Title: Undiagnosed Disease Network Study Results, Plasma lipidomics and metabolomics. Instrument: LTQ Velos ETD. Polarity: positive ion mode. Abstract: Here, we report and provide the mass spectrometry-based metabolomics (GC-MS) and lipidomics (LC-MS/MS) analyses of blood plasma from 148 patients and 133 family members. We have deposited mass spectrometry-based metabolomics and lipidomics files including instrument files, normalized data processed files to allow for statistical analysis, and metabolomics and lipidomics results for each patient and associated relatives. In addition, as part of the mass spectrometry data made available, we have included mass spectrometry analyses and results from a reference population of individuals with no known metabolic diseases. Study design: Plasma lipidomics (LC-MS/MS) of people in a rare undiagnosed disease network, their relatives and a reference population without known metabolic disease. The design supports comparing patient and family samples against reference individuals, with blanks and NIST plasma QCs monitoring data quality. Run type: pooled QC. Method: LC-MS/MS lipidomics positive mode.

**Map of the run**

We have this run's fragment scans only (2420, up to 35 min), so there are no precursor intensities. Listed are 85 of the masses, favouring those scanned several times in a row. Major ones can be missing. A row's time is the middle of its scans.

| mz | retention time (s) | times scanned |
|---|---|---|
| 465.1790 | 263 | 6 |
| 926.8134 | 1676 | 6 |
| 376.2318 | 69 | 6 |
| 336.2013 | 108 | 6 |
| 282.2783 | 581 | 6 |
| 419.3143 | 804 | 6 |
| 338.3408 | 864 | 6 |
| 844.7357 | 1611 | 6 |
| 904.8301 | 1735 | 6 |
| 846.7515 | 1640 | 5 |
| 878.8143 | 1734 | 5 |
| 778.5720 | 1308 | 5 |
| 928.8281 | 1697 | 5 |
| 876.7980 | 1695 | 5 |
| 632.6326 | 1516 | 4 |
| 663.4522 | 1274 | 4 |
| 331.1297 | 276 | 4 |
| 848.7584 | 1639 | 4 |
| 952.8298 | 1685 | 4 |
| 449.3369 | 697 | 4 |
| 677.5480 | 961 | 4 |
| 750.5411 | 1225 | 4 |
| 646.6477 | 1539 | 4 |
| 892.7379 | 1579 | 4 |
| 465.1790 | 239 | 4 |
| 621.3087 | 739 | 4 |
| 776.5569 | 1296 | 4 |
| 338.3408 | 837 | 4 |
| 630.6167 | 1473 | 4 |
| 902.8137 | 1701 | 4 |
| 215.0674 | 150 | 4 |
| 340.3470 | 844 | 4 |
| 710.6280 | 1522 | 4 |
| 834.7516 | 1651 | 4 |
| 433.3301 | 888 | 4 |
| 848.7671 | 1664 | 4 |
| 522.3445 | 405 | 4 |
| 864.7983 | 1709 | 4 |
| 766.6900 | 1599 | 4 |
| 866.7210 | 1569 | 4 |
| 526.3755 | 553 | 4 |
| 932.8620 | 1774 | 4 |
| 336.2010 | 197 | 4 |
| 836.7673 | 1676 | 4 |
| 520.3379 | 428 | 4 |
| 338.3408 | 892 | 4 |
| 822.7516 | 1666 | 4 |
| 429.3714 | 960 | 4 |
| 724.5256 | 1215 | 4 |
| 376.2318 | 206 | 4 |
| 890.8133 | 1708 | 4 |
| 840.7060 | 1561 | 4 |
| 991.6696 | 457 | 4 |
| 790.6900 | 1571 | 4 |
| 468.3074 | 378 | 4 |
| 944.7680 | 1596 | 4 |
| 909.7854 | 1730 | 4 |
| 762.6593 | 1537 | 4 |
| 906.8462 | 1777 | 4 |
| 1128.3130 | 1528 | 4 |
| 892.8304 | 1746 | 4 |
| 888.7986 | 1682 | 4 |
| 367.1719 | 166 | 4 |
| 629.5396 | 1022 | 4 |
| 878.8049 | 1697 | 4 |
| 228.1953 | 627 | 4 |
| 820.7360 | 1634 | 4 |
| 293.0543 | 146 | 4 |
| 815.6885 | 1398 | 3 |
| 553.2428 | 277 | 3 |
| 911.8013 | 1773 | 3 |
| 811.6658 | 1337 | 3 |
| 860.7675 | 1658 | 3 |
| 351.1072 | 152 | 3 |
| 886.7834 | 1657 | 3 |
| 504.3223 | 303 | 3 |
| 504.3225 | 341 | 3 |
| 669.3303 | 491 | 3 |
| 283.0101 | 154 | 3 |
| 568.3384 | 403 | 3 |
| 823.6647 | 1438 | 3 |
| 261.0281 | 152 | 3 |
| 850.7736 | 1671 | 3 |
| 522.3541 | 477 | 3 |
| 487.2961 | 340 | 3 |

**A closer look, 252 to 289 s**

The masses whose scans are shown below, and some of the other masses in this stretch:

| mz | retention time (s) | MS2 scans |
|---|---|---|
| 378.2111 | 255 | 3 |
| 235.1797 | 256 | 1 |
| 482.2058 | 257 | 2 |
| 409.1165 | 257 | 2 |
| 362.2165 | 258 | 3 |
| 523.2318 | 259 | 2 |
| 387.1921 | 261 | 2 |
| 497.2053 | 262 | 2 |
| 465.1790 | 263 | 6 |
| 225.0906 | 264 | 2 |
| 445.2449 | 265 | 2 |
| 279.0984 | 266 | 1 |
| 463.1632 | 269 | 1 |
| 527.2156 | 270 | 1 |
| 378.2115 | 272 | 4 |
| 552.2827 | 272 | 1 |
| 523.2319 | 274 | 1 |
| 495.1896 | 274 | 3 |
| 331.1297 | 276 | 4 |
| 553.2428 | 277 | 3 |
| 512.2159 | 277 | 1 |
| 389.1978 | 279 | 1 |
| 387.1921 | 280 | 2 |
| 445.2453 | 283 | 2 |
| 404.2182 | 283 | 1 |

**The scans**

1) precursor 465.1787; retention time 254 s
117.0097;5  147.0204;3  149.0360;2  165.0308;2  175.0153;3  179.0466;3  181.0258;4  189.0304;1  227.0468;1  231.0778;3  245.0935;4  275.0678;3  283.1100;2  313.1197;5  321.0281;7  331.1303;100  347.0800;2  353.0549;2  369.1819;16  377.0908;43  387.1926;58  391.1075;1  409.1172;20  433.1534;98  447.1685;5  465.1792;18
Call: Ranked ion formulas (unconfirmed): C20H35O8P2+ 0.66. The first would be C20H34O8P2 as [M+H]+. If C20H35O8P2+: assigned product ions: 447.1685 C20H33O7P2+, 433.1534 C19H31O7P2+, 409.1172 C16H27O8P2+, 377.0908 C15H23O7P2+, 369.1819 C19H30O5P+, 321.0281 C11H15O7P2+, 313.1197 C15H22O5P+, 181.0258 C5H10O5P+. Precursor loses CH4O to 433.1534, C4H8 to 409.1172.

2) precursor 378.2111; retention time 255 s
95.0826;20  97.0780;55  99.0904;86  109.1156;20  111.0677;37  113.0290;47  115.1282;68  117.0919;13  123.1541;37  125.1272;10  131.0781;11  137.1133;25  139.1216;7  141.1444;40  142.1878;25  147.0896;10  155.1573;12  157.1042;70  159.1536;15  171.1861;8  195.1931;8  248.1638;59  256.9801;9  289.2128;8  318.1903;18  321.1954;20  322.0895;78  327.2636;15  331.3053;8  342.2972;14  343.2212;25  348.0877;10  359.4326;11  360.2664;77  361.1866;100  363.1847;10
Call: Tentative composition C17H32NO8+. This scan alone may not settle the call.

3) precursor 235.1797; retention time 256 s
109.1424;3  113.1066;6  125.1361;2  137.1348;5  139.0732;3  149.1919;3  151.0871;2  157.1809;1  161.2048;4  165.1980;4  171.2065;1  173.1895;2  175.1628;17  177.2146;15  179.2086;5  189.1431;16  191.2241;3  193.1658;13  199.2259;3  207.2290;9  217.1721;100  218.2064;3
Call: Tentative composition C14H23N2O+. This scan alone may not settle the call.

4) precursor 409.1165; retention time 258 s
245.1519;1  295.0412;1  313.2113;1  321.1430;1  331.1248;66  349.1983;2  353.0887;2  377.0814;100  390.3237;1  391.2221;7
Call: Reads as metal adduct ion. This scan alone may not settle the call.

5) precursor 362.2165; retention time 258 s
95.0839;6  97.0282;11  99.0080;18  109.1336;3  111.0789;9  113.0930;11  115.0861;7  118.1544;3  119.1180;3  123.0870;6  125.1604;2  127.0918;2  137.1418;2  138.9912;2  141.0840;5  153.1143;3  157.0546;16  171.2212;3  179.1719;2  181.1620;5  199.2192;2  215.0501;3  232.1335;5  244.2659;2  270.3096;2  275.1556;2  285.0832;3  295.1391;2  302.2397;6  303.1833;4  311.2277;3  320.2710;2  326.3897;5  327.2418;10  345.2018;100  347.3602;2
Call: The ion is C17H32NO7+. This scan alone may not settle the call.

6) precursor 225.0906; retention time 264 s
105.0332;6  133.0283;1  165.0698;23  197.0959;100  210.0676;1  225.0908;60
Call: [M+H-H2O]+ of C15H14O3; best candidate, uncertain: methyl 2-hydroxy-2,2-diphenylacetate, COC(=O)C(O)(c1ccccc1)c1ccccc1.
Annotated peaks:
  105.0332 C7H5O+
  165.0698 C13H9+ loss of C2H4O2
  197.0959 C14H13O+ loss of CO
  225.0908 precursor
Possible structures for C15H14O3 [M+H-H2O]+ (probability):
  methyl 2-hydroxy-2,2-diphenylacetate, COC(=O)C(O)(c1ccccc1)c1ccccc1, p=0.69
  other, p=0.31

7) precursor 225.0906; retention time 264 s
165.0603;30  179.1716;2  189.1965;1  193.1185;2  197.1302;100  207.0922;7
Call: The ion is C15H13O2+. This scan alone may not settle the call. Some main peaks are unassigned, so the spectrum may be mixed.

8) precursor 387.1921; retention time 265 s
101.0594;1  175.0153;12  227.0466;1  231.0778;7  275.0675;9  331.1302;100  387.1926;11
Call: Ranked ion formulas (unconfirmed): C19H32O6P+ 0.58; C24H28NaO3+ 0.09. If C19H32O6P+: assigned ions: 331.1302 C15H24O6P+, 275.0675 C11H16O6P+, 231.0778 C10H16O4P+, 175.0153 C6H8O4P+. Precursor loses C4H8 to 331.1302.

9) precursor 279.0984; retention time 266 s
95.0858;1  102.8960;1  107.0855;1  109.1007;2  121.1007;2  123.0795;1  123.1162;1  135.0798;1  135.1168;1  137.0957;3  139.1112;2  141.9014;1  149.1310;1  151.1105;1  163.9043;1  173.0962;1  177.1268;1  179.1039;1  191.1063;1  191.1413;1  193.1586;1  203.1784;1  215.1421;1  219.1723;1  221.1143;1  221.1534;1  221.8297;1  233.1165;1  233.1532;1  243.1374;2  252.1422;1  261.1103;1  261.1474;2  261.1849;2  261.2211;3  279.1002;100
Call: Small ions: 139.1112 C9H15O+, 137.0957 C9H13O+, 135.1168 C10H15+, 123.1162 C9H15+, 121.1007 C9H13+, 109.1007 C8H13+, 107.0855 C8H11+, 95.0858 C7H11+.

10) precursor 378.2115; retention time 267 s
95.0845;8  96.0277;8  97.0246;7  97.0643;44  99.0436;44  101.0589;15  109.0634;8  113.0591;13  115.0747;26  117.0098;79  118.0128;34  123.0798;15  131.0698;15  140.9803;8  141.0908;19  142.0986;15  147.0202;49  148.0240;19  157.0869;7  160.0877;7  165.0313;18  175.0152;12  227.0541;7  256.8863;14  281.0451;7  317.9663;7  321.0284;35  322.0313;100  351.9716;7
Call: Tentative composition C17H32NO8+. This scan alone may not settle the call.

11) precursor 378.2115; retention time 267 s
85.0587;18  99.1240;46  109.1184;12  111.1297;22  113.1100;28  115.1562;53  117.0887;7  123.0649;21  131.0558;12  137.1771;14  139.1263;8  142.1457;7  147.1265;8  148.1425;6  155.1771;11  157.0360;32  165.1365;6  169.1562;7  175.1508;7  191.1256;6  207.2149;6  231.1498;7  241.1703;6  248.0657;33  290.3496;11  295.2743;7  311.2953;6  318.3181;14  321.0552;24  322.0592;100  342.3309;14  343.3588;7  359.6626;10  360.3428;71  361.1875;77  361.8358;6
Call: Tentative composition C17H32NO8+. This scan alone may not settle the call.

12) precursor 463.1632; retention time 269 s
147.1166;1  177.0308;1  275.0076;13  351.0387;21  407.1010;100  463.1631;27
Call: Ranked ion formulas (unconfirmed): C20H33O8P2+ 0.39. Precursor loses C4H8 to 407.1010.

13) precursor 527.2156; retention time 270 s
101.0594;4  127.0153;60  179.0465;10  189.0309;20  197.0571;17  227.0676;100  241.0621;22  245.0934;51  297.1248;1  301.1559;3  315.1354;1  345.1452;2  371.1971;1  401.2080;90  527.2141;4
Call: C22H41O10P2+; most likely C22H40O10P2 as [M+H]+. No structure assigned.
Annotated peaks:
  127.0153 C2H8O4P+
  179.0465 C6H12O4P+
  189.0309 C7H10O4P+
  197.0571 C6H14O5P+
  227.0676 C7H16O6P+
  241.0621 C11H14O4P+
  245.0934 C11H18O4P+
  401.2080 C20H34O6P+
  527.2141 precursor
Possible structures for C22H40O10P2 [M+H]+ (probability):
  COP(=O)(OC)OCC(CO)(CO)COP(=O)(OC)Oc1ccc(C(C)(C)C)cc1C(C)(C)C (in silico), p=0.14
  other, p=0.86

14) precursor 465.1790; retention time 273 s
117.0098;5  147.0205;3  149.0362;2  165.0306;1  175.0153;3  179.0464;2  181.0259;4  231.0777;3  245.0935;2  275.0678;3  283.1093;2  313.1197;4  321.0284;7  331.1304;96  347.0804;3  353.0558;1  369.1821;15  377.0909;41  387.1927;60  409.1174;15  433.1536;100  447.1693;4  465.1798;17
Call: Ranked ion formulas (unconfirmed): C20H35O8P2+ 0.66. The first would be C20H34O8P2 as [M+H]+. If C20H35O8P2+: assigned ions: 447.1693 C20H33O7P2+, 433.1536 C19H31O7P2+, 409.1174 C16H27O8P2+, 377.0909 C15H23O7P2+, 369.1821 C19H30O5P+, 321.0284 C11H15O7P2+, 181.0259 C5H10O5P+. Precursor loses CH4O to 433.1536, C4H8 to 409.1174.

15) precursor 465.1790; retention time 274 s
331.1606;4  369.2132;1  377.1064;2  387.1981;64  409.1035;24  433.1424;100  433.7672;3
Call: Ranked ion formulas (unconfirmed): C29H25N2O4+ 0.34; C21H29N4O6S+ 0.24.

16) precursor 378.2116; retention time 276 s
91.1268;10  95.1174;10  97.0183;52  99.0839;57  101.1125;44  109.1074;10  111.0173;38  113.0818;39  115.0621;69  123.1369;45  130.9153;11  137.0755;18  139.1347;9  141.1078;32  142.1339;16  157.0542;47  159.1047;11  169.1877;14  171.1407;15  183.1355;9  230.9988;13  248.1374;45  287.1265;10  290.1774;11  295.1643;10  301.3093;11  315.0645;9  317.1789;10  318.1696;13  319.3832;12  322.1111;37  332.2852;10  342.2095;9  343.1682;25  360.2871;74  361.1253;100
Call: Small ions: 142.1339 C7H16N3+, 113.0818 C4H9N4+.

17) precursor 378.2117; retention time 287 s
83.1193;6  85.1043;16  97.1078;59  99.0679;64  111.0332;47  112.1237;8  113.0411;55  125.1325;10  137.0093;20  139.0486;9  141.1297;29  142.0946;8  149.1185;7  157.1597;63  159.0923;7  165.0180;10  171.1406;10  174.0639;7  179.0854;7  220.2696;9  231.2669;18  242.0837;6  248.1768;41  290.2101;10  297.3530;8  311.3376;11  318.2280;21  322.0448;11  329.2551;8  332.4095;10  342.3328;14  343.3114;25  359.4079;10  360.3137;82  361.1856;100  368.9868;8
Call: Tentative composition C17H32NO8+. This scan alone may not settle the call.

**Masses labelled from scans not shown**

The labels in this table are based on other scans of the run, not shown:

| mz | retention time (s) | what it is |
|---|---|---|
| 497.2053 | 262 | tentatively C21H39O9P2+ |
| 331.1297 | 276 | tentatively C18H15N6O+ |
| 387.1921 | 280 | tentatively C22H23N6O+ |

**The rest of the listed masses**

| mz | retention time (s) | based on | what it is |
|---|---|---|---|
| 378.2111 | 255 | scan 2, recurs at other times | tentatively C17H32NO8+ (perhaps background, or a peak's tail) |
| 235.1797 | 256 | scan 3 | tentatively C14H23N2O+ |
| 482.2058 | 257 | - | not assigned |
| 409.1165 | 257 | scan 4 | probably a metal adduct ion |
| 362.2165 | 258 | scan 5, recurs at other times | probably C17H32NO7+ (perhaps background, or a peak's tail) |
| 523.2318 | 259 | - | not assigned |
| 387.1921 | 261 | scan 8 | not assigned |
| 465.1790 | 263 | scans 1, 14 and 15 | not assigned |
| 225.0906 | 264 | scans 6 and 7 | tentatively methyl 2-hydroxy-2,2-diphenylacetate, C15H14O3 [M+H-H2O]+ |
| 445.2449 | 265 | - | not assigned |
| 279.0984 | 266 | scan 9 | not assigned |
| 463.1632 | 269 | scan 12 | not assigned |
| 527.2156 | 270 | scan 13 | probably C22H40O10P2 [M+H]+ |
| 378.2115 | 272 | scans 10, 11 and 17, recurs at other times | tentatively C17H32NO8+ (perhaps background, or a peak's tail) |
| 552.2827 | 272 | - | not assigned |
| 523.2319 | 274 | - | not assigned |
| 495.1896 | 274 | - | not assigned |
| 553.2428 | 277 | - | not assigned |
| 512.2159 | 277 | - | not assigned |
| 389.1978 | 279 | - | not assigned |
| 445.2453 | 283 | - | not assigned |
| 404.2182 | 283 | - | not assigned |